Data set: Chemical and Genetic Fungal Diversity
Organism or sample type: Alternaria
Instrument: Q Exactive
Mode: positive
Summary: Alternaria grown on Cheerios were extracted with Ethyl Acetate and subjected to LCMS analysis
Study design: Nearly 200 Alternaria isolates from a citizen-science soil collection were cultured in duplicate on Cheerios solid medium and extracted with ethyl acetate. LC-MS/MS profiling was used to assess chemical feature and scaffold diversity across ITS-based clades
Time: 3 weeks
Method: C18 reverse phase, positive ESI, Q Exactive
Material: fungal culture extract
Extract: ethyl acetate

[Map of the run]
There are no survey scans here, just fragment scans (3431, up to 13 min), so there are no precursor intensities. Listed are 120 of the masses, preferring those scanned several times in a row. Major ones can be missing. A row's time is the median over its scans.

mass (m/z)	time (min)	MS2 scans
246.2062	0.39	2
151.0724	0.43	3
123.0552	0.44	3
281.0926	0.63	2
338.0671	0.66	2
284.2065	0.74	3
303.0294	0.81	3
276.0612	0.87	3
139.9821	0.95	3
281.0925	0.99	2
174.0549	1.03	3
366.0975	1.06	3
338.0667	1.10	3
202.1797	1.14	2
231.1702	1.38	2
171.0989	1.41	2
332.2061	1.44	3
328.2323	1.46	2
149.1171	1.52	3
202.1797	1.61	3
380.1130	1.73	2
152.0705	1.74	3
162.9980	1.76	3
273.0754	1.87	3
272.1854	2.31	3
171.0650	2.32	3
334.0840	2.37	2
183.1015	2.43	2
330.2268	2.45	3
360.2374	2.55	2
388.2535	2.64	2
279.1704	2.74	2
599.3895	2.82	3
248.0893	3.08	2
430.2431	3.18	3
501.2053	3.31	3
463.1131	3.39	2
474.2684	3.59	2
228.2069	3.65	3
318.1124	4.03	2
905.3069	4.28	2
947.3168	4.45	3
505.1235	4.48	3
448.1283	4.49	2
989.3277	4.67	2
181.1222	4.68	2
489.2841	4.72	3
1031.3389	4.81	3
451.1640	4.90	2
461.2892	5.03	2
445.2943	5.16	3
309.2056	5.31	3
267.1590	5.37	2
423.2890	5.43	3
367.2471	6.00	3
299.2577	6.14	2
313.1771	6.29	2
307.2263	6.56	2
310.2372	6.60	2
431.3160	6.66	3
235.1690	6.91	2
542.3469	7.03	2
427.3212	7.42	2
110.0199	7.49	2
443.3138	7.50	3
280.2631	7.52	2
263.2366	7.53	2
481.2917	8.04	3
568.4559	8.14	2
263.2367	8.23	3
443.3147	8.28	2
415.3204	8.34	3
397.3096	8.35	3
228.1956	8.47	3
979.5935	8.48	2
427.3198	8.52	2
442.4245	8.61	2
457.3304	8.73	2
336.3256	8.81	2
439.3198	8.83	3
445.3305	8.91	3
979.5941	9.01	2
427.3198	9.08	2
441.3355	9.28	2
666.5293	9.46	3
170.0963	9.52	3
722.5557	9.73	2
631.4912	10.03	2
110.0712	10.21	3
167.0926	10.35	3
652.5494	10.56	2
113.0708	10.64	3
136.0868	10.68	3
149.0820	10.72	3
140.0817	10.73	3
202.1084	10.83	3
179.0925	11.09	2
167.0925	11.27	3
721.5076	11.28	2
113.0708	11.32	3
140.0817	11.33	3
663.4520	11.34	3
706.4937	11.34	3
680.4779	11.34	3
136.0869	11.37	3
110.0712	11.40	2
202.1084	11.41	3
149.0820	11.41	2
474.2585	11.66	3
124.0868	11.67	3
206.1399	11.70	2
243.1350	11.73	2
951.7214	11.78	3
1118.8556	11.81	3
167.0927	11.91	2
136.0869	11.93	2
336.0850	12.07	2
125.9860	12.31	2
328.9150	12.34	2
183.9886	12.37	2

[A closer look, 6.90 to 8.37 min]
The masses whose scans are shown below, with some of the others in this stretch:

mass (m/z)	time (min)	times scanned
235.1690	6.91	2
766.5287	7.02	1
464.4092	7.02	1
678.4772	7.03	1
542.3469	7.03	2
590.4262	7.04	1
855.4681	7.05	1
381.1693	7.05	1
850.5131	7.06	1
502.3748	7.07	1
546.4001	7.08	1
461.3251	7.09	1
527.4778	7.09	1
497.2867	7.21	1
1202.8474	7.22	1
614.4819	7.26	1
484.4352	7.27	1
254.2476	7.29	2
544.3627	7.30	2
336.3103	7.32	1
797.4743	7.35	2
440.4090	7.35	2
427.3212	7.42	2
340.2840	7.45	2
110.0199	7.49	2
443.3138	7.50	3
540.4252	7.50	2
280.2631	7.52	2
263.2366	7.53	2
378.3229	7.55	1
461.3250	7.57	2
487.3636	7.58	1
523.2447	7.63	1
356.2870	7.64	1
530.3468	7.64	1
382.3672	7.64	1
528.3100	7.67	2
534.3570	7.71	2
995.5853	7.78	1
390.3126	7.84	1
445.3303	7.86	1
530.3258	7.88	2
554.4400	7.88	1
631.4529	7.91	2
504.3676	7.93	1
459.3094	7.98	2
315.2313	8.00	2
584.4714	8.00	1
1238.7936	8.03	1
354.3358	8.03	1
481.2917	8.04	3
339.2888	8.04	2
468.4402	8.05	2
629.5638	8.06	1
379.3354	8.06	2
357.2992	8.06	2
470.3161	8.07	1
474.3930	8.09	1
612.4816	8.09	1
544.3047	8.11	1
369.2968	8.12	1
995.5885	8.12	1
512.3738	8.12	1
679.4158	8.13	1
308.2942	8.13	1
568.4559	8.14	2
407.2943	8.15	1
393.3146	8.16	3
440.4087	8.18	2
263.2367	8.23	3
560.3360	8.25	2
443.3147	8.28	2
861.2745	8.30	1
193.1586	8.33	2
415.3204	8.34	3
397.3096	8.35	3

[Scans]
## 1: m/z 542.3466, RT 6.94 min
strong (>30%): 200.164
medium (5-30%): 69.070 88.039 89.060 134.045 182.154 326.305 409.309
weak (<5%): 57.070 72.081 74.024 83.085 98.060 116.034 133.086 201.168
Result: Candidate ion formulas, none certain: C32H48NO6+ 0.86. Under C32H48NO6+: peaks explained: 409.309 C28H41O2+, 326.305 C20H40NO2+, 200.164 C11H22NO2+, 182.154 C11H20NO+, 134.045 C4H8NO4+, 116.034 C4H6NO3+, 88.039 C3H6NO2+, 74.024 C2H4NO2+, 69.070 C5H9+.

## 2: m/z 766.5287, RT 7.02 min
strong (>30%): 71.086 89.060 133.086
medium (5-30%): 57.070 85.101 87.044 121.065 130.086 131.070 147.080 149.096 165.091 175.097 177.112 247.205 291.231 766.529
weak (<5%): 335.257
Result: [M+NH4]+ of C39H72O13; a weak lead is CCCCCCCCCc1ccc(OCCOCCOCCOCCOCCOCCOCCOCCOCCOCCOCCOCCO)cc1 or something close to it. Estimated probability 0.52.
Fragment ions: 57.070 = C4H9+; 71.086 = C5H11+; 85.101 = C6H13+; 87.044 = C4H7O2+; 89.060 = C4H9O2+; 121.065 = C8H9O+; 131.070 = C6H11O3+; 133.086 = C6H13O3+; 147.080 = C10H11O+; 149.096 = C10H13O+; 165.091 = C10H13O2+; 175.097 = C8H15O4+; 177.112 = C8H17O4+; 247.205 = C17H27O+; 291.231 = C19H31O2+; 335.257 = C21H35O3+; 766.529 = C39H76NO13+ (precursor)
Ranked candidates for C39H72O13 [M+NH4]+: CCCCCCCCCc1ccc(OCCOCCOCCOCCOCCOCCOCCOCCOCCOCCOCCOCCO)cc1: 33%; CCCCCCC(C)(C)c1ccc(OCCOCCOCCOCCOCCOCCOCCOCCOCCOCCOCCOCCO)cc1: 4%; not listed: 63%

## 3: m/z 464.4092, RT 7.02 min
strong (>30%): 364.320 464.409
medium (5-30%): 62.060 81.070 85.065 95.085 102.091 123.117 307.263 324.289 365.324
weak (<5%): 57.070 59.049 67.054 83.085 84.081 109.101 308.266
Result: Ion C29H54NO3+, likely [M+H]+ of C29H53NO3; structure open. Estimated probability 0.82. Likely class: Fatty Acyls.
Fragment ions: 57.070 = C4H9+; 59.049 = C3H7O+; 62.060 = C2H8NO+; 67.054 = C5H7+; 81.070 = C6H9+; 83.085 = C6H11+; 84.081 = C5H10N+; 85.065 = C5H9O+; 95.085 = C7H11+; 102.091 = C5H12NO+; 109.101 = C8H13+; 307.263 = C20H35O2+ (C9H19NO lost); 324.289 = C20H38NO2+ (C9H16O lost); 364.320 = C23H42NO2+ (C6H12O lost); 464.409 = C29H54NO3+ (precursor)
Ranked candidates for C29H53NO3 [M+H]+: CCCCCC=CCC=CCCCCCCCC(=O)OCCN1C(C)(C)CC(O)CC1(C)C (in silico): 20%; not listed: 80%

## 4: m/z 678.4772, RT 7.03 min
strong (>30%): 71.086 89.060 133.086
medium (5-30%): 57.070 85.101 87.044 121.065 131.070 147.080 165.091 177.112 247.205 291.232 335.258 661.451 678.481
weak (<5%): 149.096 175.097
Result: [M+NH4]+ of C35H64O11; a weak lead is CCCCCCCCCc1ccc(OCCOCCOCCOCCOCCOCCOCCOCCOCCOCCO)cc1 or something close to it. Estimated probability 0.52. Likely class: Phenol ethers.
Fragment ions: 57.070 = C4H9+; 71.086 = C5H11+; 85.101 = C6H13+; 87.044 = C4H7O2+; 89.060 = C4H9O2+; 121.065 = C8H9O+; 131.070 = C6H11O3+; 133.086 = C6H13O3+; 147.080 = C10H11O+; 165.091 = C10H13O2+; 175.097 = C8H15O4+; 177.112 = C8H17O4+; 247.205 = C17H27O+; 291.232 = C19H31O2+; 335.258 = C21H35O3+; 661.451 = C35H65O11+ (NH3 lost); 678.481 = C35H68NO11+ (precursor)
Ranked candidates for C35H64O11 [M+NH4]+: CCCCCCCCCc1ccc(OCCOCCOCCOCCOCCOCCOCCOCCOCCOCCO)cc1: 18%; CCCCCCC(C)(C)c1ccc(OCCOCCOCCOCCOCCOCCOCCOCCOCCOCCO)cc1: 14%; CC(C)CC(C)CC(C)c1ccc(OCCOCCOCCOCCOCCOCCOCCOCCOCCOCCO)cc1: 6%; not listed: 62%

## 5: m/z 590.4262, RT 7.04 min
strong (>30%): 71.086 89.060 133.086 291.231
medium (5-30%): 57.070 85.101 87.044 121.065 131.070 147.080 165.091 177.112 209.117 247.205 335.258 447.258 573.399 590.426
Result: [M+NH4]+ of C31H56O9; a weak lead is CCCCCCCCCc1ccc(OCCOCCOCCOCCOCCOCCOCCOCCO)cc1 or something close to it. Estimated probability 0.52. Likely class: Phenol ethers.
Fragment ions: 57.070 = C4H9+; 71.086 = C5H11+; 85.101 = C6H13+; 87.044 = C4H7O2+; 121.065 = C8H9O+; 131.070 = C6H11O3+; 147.080 = C10H11O+; 165.091 = C10H13O2+; 209.117 = C12H17O3+; 247.205 = C17H27O+; 291.231 = C19H31O2+; 447.258 = C22H39O9+ (C9H21N lost); 573.399 = C31H57O9+ (NH3 lost); 590.426 = C31H60NO9+ (precursor)
Ranked candidates for C31H56O9 [M+NH4]+: CCCCCCCCCc1ccc(OCCOCCOCCOCCOCCOCCOCCOCCO)cc1: 30%; CCCCCCC(C)(C)c1ccc(OCCOCCOCCOCCOCCOCCOCCOCCO)cc1: 20%; not listed: 50%

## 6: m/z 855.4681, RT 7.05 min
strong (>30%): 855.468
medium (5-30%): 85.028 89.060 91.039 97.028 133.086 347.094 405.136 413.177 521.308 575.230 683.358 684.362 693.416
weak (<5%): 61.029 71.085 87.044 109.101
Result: Ion formula probably C42H72NaO16+. This scan alone may not settle the call. Estimated probability 0.79.
Fragment ions: 61.029 = C2H5O2+; 71.085 = C5H11+; 85.028 = C4H5O2+; 87.044 = C4H7O2+; 89.060 = C4H9O2+; 91.039 = C3H7O3+; 97.028 = C5H5O2+; 109.101 = C8H13+; 133.086 = C6H13O3+; 347.094 = C12H20NaO10+; 405.136 = C15H26NaO11+; 413.177 = C18H30NaO9+; 521.308 = C27H46NaO8+; 575.230 = C24H40NaO14+; 683.358 = C33H56NaO13+ (C9H16O3 lost); 693.416 = C36H62NaO11+ (C6H10O5 lost); 855.468 = C42H72NaO16+ (precursor)

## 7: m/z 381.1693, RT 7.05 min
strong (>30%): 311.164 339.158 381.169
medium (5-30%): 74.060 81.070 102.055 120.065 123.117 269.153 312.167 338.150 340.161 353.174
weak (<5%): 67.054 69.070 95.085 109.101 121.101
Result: Ion C23H25O5+, likely [M+H]+ of C23H24O5; structure open. Estimated probability 0.89.
Fragment ions: 69.070 = C5H9+; 81.070 = C6H9+; 109.101 = C8H13+; 269.153 = C18H21O2+ (C5H4O3 lost); 311.164 = C20H23O3+ (C3H2O2 lost); 339.158 = C21H23O4+ (C2H2O lost); 353.174 = C22H25O4+ (CO lost); 381.169 = C23H25O5+ (precursor)
Ranked candidates for C23H24O5 [M+H]+: rotiorin, CCC(C)C=C(C)C=CC1=CC2=CC3=C(C(C)=O)C(=O)OC3(C)C(=O)C2=CO1: 35%; CCC(C)C=C(C)C=CC1=CC2=CC(=O)C3(C)OC(=O)C(C(C)=O)=C3C2=CO1: 20%; not listed: 45%

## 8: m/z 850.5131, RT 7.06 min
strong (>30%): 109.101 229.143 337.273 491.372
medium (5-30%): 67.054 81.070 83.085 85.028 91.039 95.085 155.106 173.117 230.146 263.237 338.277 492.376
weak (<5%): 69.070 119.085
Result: Ion formula probably C42H76NO16+. Another ion of the same compound would help confirm this. Estimated probability 0.74.
Fragment ions: 67.054 = C5H7+; 69.070 = C5H9+; 81.070 = C6H9+; 83.085 = C6H11+; 85.028 = C4H5O2+; 91.039 = C3H7O3+; 95.085 = C7H11+; 109.101 = C8H13+; 119.085 = C9H11+; 155.106 = C9H15O2+; 173.117 = C9H17O3+; 229.143 = C12H21O4+; 263.237 = C18H31O+; 337.273 = C21H37O3+; 491.372 = C30H51O5+

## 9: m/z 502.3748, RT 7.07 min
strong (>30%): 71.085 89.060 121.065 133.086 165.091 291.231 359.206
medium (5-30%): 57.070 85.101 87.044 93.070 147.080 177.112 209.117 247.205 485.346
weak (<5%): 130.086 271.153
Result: Ion C27H52NO7+, likely [M+NH4]+ of C27H48O7; structure open. Estimated probability 0.98. Likely class: Benzene and substituted derivatives.
Fragment ions: 57.070 = C4H9+; 71.085 = C5H11+; 85.101 = C6H13+; 87.044 = C4H7O2+; 93.070 = C7H9+; 121.065 = C8H9O+; 147.080 = C10H11O+; 165.091 = C10H13O2+; 209.117 = C12H17O3+; 247.205 = C17H27O+; 271.153 = C14H23O5+; 359.206 = C18H31O7+ (C9H21N lost); 485.346 = C27H49O7+ (NH3 lost)
Ranked candidates for C27H48O7 [M+NH4]+: CCCCCCC(C)(C)c1ccc(OCCOCCOCCOCCOCCOCCO)cc1: 21%; CCCCCCCCCc1ccc(OCCOCCOCCOCCOCCOCCO)cc1: 14%; not listed: 65%

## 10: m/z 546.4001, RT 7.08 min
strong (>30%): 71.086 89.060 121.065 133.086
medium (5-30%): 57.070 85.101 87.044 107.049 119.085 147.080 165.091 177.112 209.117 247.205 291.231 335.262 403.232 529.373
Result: [M+NH4]+ of C29H52O8; a weak lead is CCCCCCCCCc1ccc(OCCOCCOCCOCCOCCOCCOCCO)cc1 or something close to it. Estimated probability 0.52. Likely class: Benzene and substituted derivatives.
Fragment ions: 57.070 = C4H9+; 71.086 = C5H11+; 85.101 = C6H13+; 87.044 = C4H7O2+; 107.049 = C7H7O+; 119.085 = C9H11+; 121.065 = C8H9O+; 147.080 = C10H11O+; 165.091 = C10H13O2+; 209.117 = C12H17O3+; 247.205 = C17H27O+; 291.231 = C19H31O2+; 403.232 = C20H35O8+ (C9H21N lost); 529.373 = C29H53O8+ (NH3 lost)
Ranked candidates for C29H52O8 [M+NH4]+: CCCCCCCCCc1ccc(OCCOCCOCCOCCOCCOCCOCCO)cc1: 22%; CCCCCCC(C)(C)c1ccc(OCCOCCOCCOCCOCCOCCOCCO)cc1: 18%; not listed: 60%

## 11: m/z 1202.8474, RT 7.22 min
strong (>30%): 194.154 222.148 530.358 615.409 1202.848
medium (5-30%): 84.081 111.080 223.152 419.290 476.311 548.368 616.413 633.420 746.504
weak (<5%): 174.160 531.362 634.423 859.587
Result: [M+H]+ of C62H111N11O12; a weak lead is Leucinostatin NPDG B, CCC(=O)CCCC(C)CC(NC(=O)C1CC(C)CN1C(=O)C=CC(C)CC)C(=O)NC(C(=O)NC(C)(C)C(=O)NC(CC(C)C)C(=O)NC(CC(C)C)C(=O)NC(C)(C)C(=O)NC(C)(C)C(=O)NCCC(=O)NC(C)CN(C)C)C(O)C(C)C or something close to it. Estimated probability 0.52. Likely class: Peptidomimetics.
Fragment ions: 84.081 = C5H10N+; 111.080 = C7H11O+; 174.160 = C8H20N3O+; 194.154 = C12H20NO+; 222.148 = C13H20NO2+; 419.290 = C24H39N2O4+; 476.311 = C26H42N3O5+; 859.587 = C41H79N8O11+; 1202.848 = C62H112N11O12+ (precursor)
Ranked candidates for C62H111N11O12 [M+H]+: Leucinostatin NPDG B, CCC(=O)CCCC(C)CC(NC(=O)C1CC(C)CN1C(=O)C=CC(C)CC)C(=O)NC(C(=O)NC(C)(C)C(=O)NC(CC(C)C)C(=O)NC(CC(C)C)C(=O)NC(C)(C)C(=O)NC(C)(C)C(=O)NCCC(=O)NC(C)CN(C)C)C(O)C(C)C: 25%; not listed: 75%

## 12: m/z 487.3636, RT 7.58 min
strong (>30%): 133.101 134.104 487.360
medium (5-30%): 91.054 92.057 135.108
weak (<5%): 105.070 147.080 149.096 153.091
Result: By mass alone: 133.101 C10H13+, 91.054 C7H7+. Often a marker: 91.054 (benzyl or tropylium); isomers are possible. Candidate ion formulas, none certain: C28H47N4O3+ 0.44.

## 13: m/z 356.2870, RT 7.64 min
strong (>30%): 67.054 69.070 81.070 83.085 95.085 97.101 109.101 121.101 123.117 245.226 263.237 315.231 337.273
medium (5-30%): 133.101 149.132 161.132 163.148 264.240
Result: Ion formula probably C21H39O4+. What was isolated is the M+1 isotope of that ion. Estimated probability 0.62.

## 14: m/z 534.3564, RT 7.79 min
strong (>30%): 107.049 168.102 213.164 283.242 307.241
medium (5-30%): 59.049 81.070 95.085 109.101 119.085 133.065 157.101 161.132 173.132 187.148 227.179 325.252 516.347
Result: Candidate ion formulas, none certain: C34H48NO4+ 0.68; C27H53NO7P+ 0.31. Under C34H48NO4+: assigned ions: 516.347 C34H46NO3+, 325.252 C23H33O+, 307.241 C23H31+, 283.242 C21H31+, 227.179 C17H23+, 213.164 C16H21+, 187.148 C14H19+, 173.132 C13H17+, 168.102 C9H14NO2+, 161.132 C12H17+, 157.101 C12H13+, 133.065 C9H9O+, 119.085 C9H11+, 109.101 C8H13+, 107.049 C7H7O+, 95.085 C7H11+, 81.070 C6H9+, 59.049 C3H7O+.

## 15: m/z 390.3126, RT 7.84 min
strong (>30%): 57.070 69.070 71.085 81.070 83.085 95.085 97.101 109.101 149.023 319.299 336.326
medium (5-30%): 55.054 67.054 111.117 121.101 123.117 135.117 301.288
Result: By mass alone: 135.117 C10H15+, 111.117 C8H15+, 109.101 C8H13+, 97.101 C7H13+, 95.085 C7H11+, 83.085 C6H11+, 81.070 C6H9+, 71.085 C5H11+, 69.070 C5H9+, 67.054 C5H7+, 57.070 C4H9+, 55.054 C4H7+.

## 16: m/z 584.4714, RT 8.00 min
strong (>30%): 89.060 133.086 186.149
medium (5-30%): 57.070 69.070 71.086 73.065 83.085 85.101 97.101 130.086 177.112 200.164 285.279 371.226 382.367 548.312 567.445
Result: Ion formula probably C30H66NO9+. This scan alone may not settle the call. Estimated probability 0.73.
Fragment ions: 57.070 = C4H9+; 69.070 = C5H9+; 71.086 = C5H11+; 73.065 = C4H9O+; 83.085 = C6H11+; 85.101 = C6H13+; 89.060 = C4H9O2+; 97.101 = C7H13+; 133.086 = C6H13O3+; 177.112 = C8H17O4+; 186.149 = C10H20NO2+; 200.164 = C11H22NO2+; 285.279 = C18H37O2+; 371.226 = C16H35O9+; 567.445 = C30H63O9+ (NH3 lost)

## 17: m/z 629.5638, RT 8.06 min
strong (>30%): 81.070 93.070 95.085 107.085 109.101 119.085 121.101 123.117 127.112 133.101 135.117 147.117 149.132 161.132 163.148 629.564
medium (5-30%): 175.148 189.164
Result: Candidate ion formulas, none certain: C45H73O+ 0.80. Top candidate: [M+H]+ of C45H72O. Under C45H73O+: assigned product ions: 189.164 C14H21+, 175.148 C13H19+, 163.148 C12H19+, 161.132 C12H17+, 149.132 C11H17+, 147.117 C11H15+, 135.117 C10H15+, 133.101 C10H13+, 127.112 C8H15O+, 119.085 C9H11+, 109.101 C8H13+, 107.085 C8H11+, 95.085 C7H11+, 93.070 C7H9+, 81.070 C6H9+.

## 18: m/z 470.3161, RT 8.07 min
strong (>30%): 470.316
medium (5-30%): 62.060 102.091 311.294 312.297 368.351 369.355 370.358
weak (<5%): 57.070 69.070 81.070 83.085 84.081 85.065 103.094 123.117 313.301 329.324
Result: By mass alone: 102.091 C5H12NO+, 85.065 C5H9O+, 84.081 C5H10N+, 83.085 C6H11+, 81.070 C6H9+, 69.070 C5H9+, 62.060 C2H8NO+, 57.070 C4H9+.

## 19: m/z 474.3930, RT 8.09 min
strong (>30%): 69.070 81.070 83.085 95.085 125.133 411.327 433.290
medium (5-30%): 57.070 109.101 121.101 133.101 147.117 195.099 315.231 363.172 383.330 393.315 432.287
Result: Ion C30H52NO3+, likely [M+NH4]+ of C30H48O3; structure open. Estimated probability 0.77.
Fragment ions: 57.070 = C4H9+; 69.070 = C5H9+; 81.070 = C6H9+; 83.085 = C6H11+; 95.085 = C7H11+; 109.101 = C8H13+; 125.133 = C9H17+; 133.101 = C10H13+; 147.117 = C11H15+; 315.231 = C21H31O2+ (C9H21NO lost); 383.330 = C27H43O+ (C3H9NO2 lost); 393.315 = C28H41O+

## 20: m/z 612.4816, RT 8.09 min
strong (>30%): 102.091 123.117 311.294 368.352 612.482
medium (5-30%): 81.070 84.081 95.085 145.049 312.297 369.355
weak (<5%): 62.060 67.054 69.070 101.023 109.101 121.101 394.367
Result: Ion formula probably C35H66NO7+. Estimated probability 0.62.
Fragment ions: 62.060 = C2H8NO+; 67.054 = C5H7+; 81.070 = C6H9+; 84.081 = C5H10N+; 95.085 = C7H11+; 102.091 = C5H12NO+; 145.049 = C6H9O4+; 311.294 = C20H39O2+; 368.352 = C23H46NO2+; 394.367 = C25H48NO2+; 612.482 = C35H66NO7+ (precursor)
Ranked candidates for C35H65NO7 [M+H]+: CCCCCCCCCCCCCCCCCC(=O)OCCN1C(C)(C)CC(OC(=O)CCC(=O)OCCO)CC1(C)C (in silico): 20%; not listed: 80%

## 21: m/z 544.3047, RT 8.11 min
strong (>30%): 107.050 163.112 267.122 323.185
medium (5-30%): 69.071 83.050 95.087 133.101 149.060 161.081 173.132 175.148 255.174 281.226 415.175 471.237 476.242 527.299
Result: Ion C34H42NO5+, likely [M+H]+ of C34H41NO5; structure open. This scan alone may not settle the call. Estimated probability 0.84.
Fragment ions: 133.101 = C10H13+; 149.060 = C9H9O2+; 161.081 = C7H13O4+; 163.112 = C11H15O+; 173.132 = C13H17+; 175.148 = C13H19+; 255.174 = C18H23O+; 267.122 = C14H19O5+; 281.226 = C21H29+; 323.185 = C18H27O5+; 476.242 = C29H34NO5+ (C5H8 lost)
Ranked candidates for C34H41NO5 [M+H]+: Phomapyrrolidone C, CC1=CC2(C)C(=C(C)C3C4CC(C)CC(C)C4C4Oc5ccc(cc5)CC5(O)N=C(O)C6(OC56)C(=O)C2C43)C1C: 21%; not listed: 79%

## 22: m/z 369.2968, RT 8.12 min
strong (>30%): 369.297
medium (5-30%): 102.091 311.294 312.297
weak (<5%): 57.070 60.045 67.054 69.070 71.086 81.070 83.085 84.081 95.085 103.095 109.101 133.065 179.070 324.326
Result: By mass alone: 109.101 C8H13+, 102.091 C5H12NO+, 95.085 C7H11+, 84.081 C5H10N+, 83.085 C6H11+, 81.070 C6H9+, 71.086 C5H11+, 69.070 C5H9+, 67.054 C5H7+, 60.045 C2H6NO+, 57.070 C4H9+. Often a marker: 84.081 (lysine or pipecolate immonium); isomers are possible.

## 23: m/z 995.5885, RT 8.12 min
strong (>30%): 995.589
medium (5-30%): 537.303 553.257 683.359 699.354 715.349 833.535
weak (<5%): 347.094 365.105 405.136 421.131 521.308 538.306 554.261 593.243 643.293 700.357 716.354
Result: Mass differences fit C6H10O5 to 833.535.

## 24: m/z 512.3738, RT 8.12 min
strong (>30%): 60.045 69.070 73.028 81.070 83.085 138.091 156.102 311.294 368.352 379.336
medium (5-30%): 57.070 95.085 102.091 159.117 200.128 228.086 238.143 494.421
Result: Ion formula probably C32H50NO4+. This scan alone may not settle the call. Estimated probability 0.82.
Fragment ions: 57.070 = C4H9+; 60.045 = C2H6NO+; 69.070 = C5H9+; 73.028 = C3H5O2+; 81.070 = C6H9+; 83.085 = C6H11+; 95.085 = C7H11+; 102.091 = C5H12NO+; 138.091 = C8H12NO+; 156.102 = C8H14NO2+; 159.117 = C12H15+; 200.128 = C10H18NO3+; 238.143 = C13H20NO3+; 311.294 = C20H39O2+; 379.336 = C28H43+ (C4H7NO4 lost)
Ranked candidates for C32H49NO4 [M+H]+: 1-(ergostan-3beta-yl)-aspartate, CC(C)C(C)C=CC(C)C1CCC2C3=CC=C4CC(OC(=O)C(N)CC(=O)O)CCC4(C)C3CCC21C: 18%; not listed: 82%

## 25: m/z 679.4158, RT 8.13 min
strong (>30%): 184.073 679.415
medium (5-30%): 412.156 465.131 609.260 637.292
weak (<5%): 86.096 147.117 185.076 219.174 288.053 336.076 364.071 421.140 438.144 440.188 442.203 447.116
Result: By mass alone: 147.117 C11H15+, 86.096 C5H12N+.

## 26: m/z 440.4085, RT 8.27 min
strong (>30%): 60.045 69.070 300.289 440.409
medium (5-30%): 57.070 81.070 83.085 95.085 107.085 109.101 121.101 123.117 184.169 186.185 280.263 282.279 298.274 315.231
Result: Candidate ion formulas, none certain: C27H54NO3+ 0.72. Top candidate: [M+H]+ of C27H53NO3. Under C27H54NO3+: assigned ions: 300.289 C18H38NO2+, 298.274 C18H36NO2+, 282.279 C18H36NO+, 280.263 C18H34NO+, 186.185 C11H24NO+, 184.169 C11H22NO+, 109.101 C8H13+, 107.085 C8H11+, 95.085 C7H11+, 83.085 C6H11+, 81.070 C6H9+, 69.070 C5H9+, 60.045 C2H6NO+, 57.070 C4H9+.

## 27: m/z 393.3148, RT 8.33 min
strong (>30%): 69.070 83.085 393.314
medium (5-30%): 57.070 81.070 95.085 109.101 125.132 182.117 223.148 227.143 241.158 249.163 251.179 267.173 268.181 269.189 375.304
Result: Ion formula C28H41O+; adduct and structure open. Estimated probability 0.96. Likely class: Steroids and steroid derivatives.
Fragment ions: 57.070 = C4H9+; 69.070 = C5H9+; 81.070 = C6H9+; 83.085 = C6H11+; 95.085 = C7H11+; 109.101 = C8H13+; 125.132 = C9H17+; 223.148 = C17H19+ (C11H22O lost); 227.143 = C16H19O+ (C12H22 lost); 241.158 = C17H21O+ (C11H20 lost); 249.163 = C19H21+ (C9H20O lost); 251.179 = C19H23+ (C9H18O lost); 267.173 = C19H23O+ (C9H18 lost); 268.181 = C19H24O+•; 375.304 = C28H39+ (H2O lost); 393.314 = C28H41O+ (precursor)

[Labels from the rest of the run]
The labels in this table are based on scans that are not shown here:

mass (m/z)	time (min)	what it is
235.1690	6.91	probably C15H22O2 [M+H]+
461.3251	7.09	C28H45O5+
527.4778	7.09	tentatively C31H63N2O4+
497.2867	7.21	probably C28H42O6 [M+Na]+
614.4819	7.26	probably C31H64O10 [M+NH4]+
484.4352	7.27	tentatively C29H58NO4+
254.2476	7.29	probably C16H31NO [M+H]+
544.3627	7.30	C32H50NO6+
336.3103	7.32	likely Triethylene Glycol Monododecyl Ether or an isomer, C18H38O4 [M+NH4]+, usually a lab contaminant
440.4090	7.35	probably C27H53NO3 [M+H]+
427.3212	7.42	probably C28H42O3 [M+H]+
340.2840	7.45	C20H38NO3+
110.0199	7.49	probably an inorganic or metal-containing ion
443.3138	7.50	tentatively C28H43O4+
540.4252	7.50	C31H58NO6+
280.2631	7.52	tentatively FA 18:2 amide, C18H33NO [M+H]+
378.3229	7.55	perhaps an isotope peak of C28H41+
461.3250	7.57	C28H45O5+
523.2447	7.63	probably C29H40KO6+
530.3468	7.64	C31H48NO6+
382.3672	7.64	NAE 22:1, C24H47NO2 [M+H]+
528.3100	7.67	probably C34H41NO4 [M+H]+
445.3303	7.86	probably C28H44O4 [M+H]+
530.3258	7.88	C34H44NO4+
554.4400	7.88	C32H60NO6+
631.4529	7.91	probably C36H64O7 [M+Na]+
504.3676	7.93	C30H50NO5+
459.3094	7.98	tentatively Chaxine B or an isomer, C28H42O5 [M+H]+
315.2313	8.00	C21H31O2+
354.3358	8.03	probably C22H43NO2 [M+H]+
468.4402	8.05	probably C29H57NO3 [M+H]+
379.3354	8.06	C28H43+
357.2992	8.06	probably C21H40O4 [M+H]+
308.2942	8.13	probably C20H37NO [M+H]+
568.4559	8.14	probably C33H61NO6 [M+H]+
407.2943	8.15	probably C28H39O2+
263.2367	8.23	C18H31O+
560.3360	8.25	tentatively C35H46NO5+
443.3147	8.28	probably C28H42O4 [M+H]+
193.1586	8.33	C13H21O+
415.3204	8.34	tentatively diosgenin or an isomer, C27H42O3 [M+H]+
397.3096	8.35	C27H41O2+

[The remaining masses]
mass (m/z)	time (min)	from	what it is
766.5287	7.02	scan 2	tentatively CCCCCCCCCc1ccc(OCCOCCOCCOCCOCCOCCOCCOCCOCCOCCOCCOCCO)cc1 or an isomer, C39H72O13 [M+NH4]+, usually a lab contaminant
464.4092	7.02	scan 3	probably C29H53NO3 [M+H]+
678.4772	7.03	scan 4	tentatively CCCCCCCCCc1ccc(OCCOCCOCCOCCOCCOCCOCCOCCOCCOCCO)cc1 or an isomer, C35H64O11 [M+NH4]+, usually a lab contaminant
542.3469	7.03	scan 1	unknown
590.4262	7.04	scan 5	tentatively CCCCCCCCCc1ccc(OCCOCCOCCOCCOCCOCCOCCOCCO)cc1 or an isomer, C31H56O9 [M+NH4]+, usually a lab contaminant
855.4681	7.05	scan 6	tentatively C42H72NaO16+
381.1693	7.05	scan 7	probably C23H24O5 [M+H]+
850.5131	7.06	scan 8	tentatively C42H76NO16+
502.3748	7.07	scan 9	probably C27H48O7 [M+NH4]+
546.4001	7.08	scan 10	tentatively CCCCCCCCCc1ccc(OCCOCCOCCOCCOCCOCCOCCO)cc1 or an isomer, C29H52O8 [M+NH4]+, usually a lab contaminant
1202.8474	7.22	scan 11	tentatively Leucinostatin NPDG B or an isomer, C62H111N11O12 [M+H]+
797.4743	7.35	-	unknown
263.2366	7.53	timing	probably [M+H-NH3]+ of the molecule that gives 280.2631 (tentatively FA 18:2 amide)
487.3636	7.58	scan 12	unknown
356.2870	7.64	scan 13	perhaps an isotope peak of C21H39O4+
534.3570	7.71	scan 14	unknown
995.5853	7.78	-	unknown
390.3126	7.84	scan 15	unknown
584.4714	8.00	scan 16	tentatively C30H66NO9+
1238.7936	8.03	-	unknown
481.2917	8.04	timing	probably [M+Na]+ of the molecule that gives 459.3094 (tentatively Chaxine B or an isomer)
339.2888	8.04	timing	probably [M+H-H2O]+ of the molecule that gives 357.2992 (C21H40O4)
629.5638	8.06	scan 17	unknown
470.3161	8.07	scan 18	unknown
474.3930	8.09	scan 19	probably C30H48O3 [M+NH4]+
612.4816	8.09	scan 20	tentatively C35H66NO7+
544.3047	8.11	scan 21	probably C34H41NO5 [M+H]+
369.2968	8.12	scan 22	unknown
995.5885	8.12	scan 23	unknown
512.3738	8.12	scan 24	tentatively C32H50NO4+
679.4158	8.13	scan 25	unknown
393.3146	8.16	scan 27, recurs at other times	C28H41O+ (perhaps background, or a peak's tail)
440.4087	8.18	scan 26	unknown
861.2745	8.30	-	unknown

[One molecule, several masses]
- At 7.52 min, 2 masses probably come from one molecule, tentatively FA 18:2 amide (C18H33NO): 280.2631 [M+H]+ and 263.2366 [M+H-NH3]+.
- At 7.98 min, 2 masses probably come from one molecule, tentatively Chaxine B or an isomer (C28H42O5): 459.3094 [M+H]+ and 481.2917 [M+Na]+.
- At 8.06 min, 2 masses probably come from one molecule, C21H40O4: 357.2992 [M+H]+ and 339.2888 [M+H-H2O]+.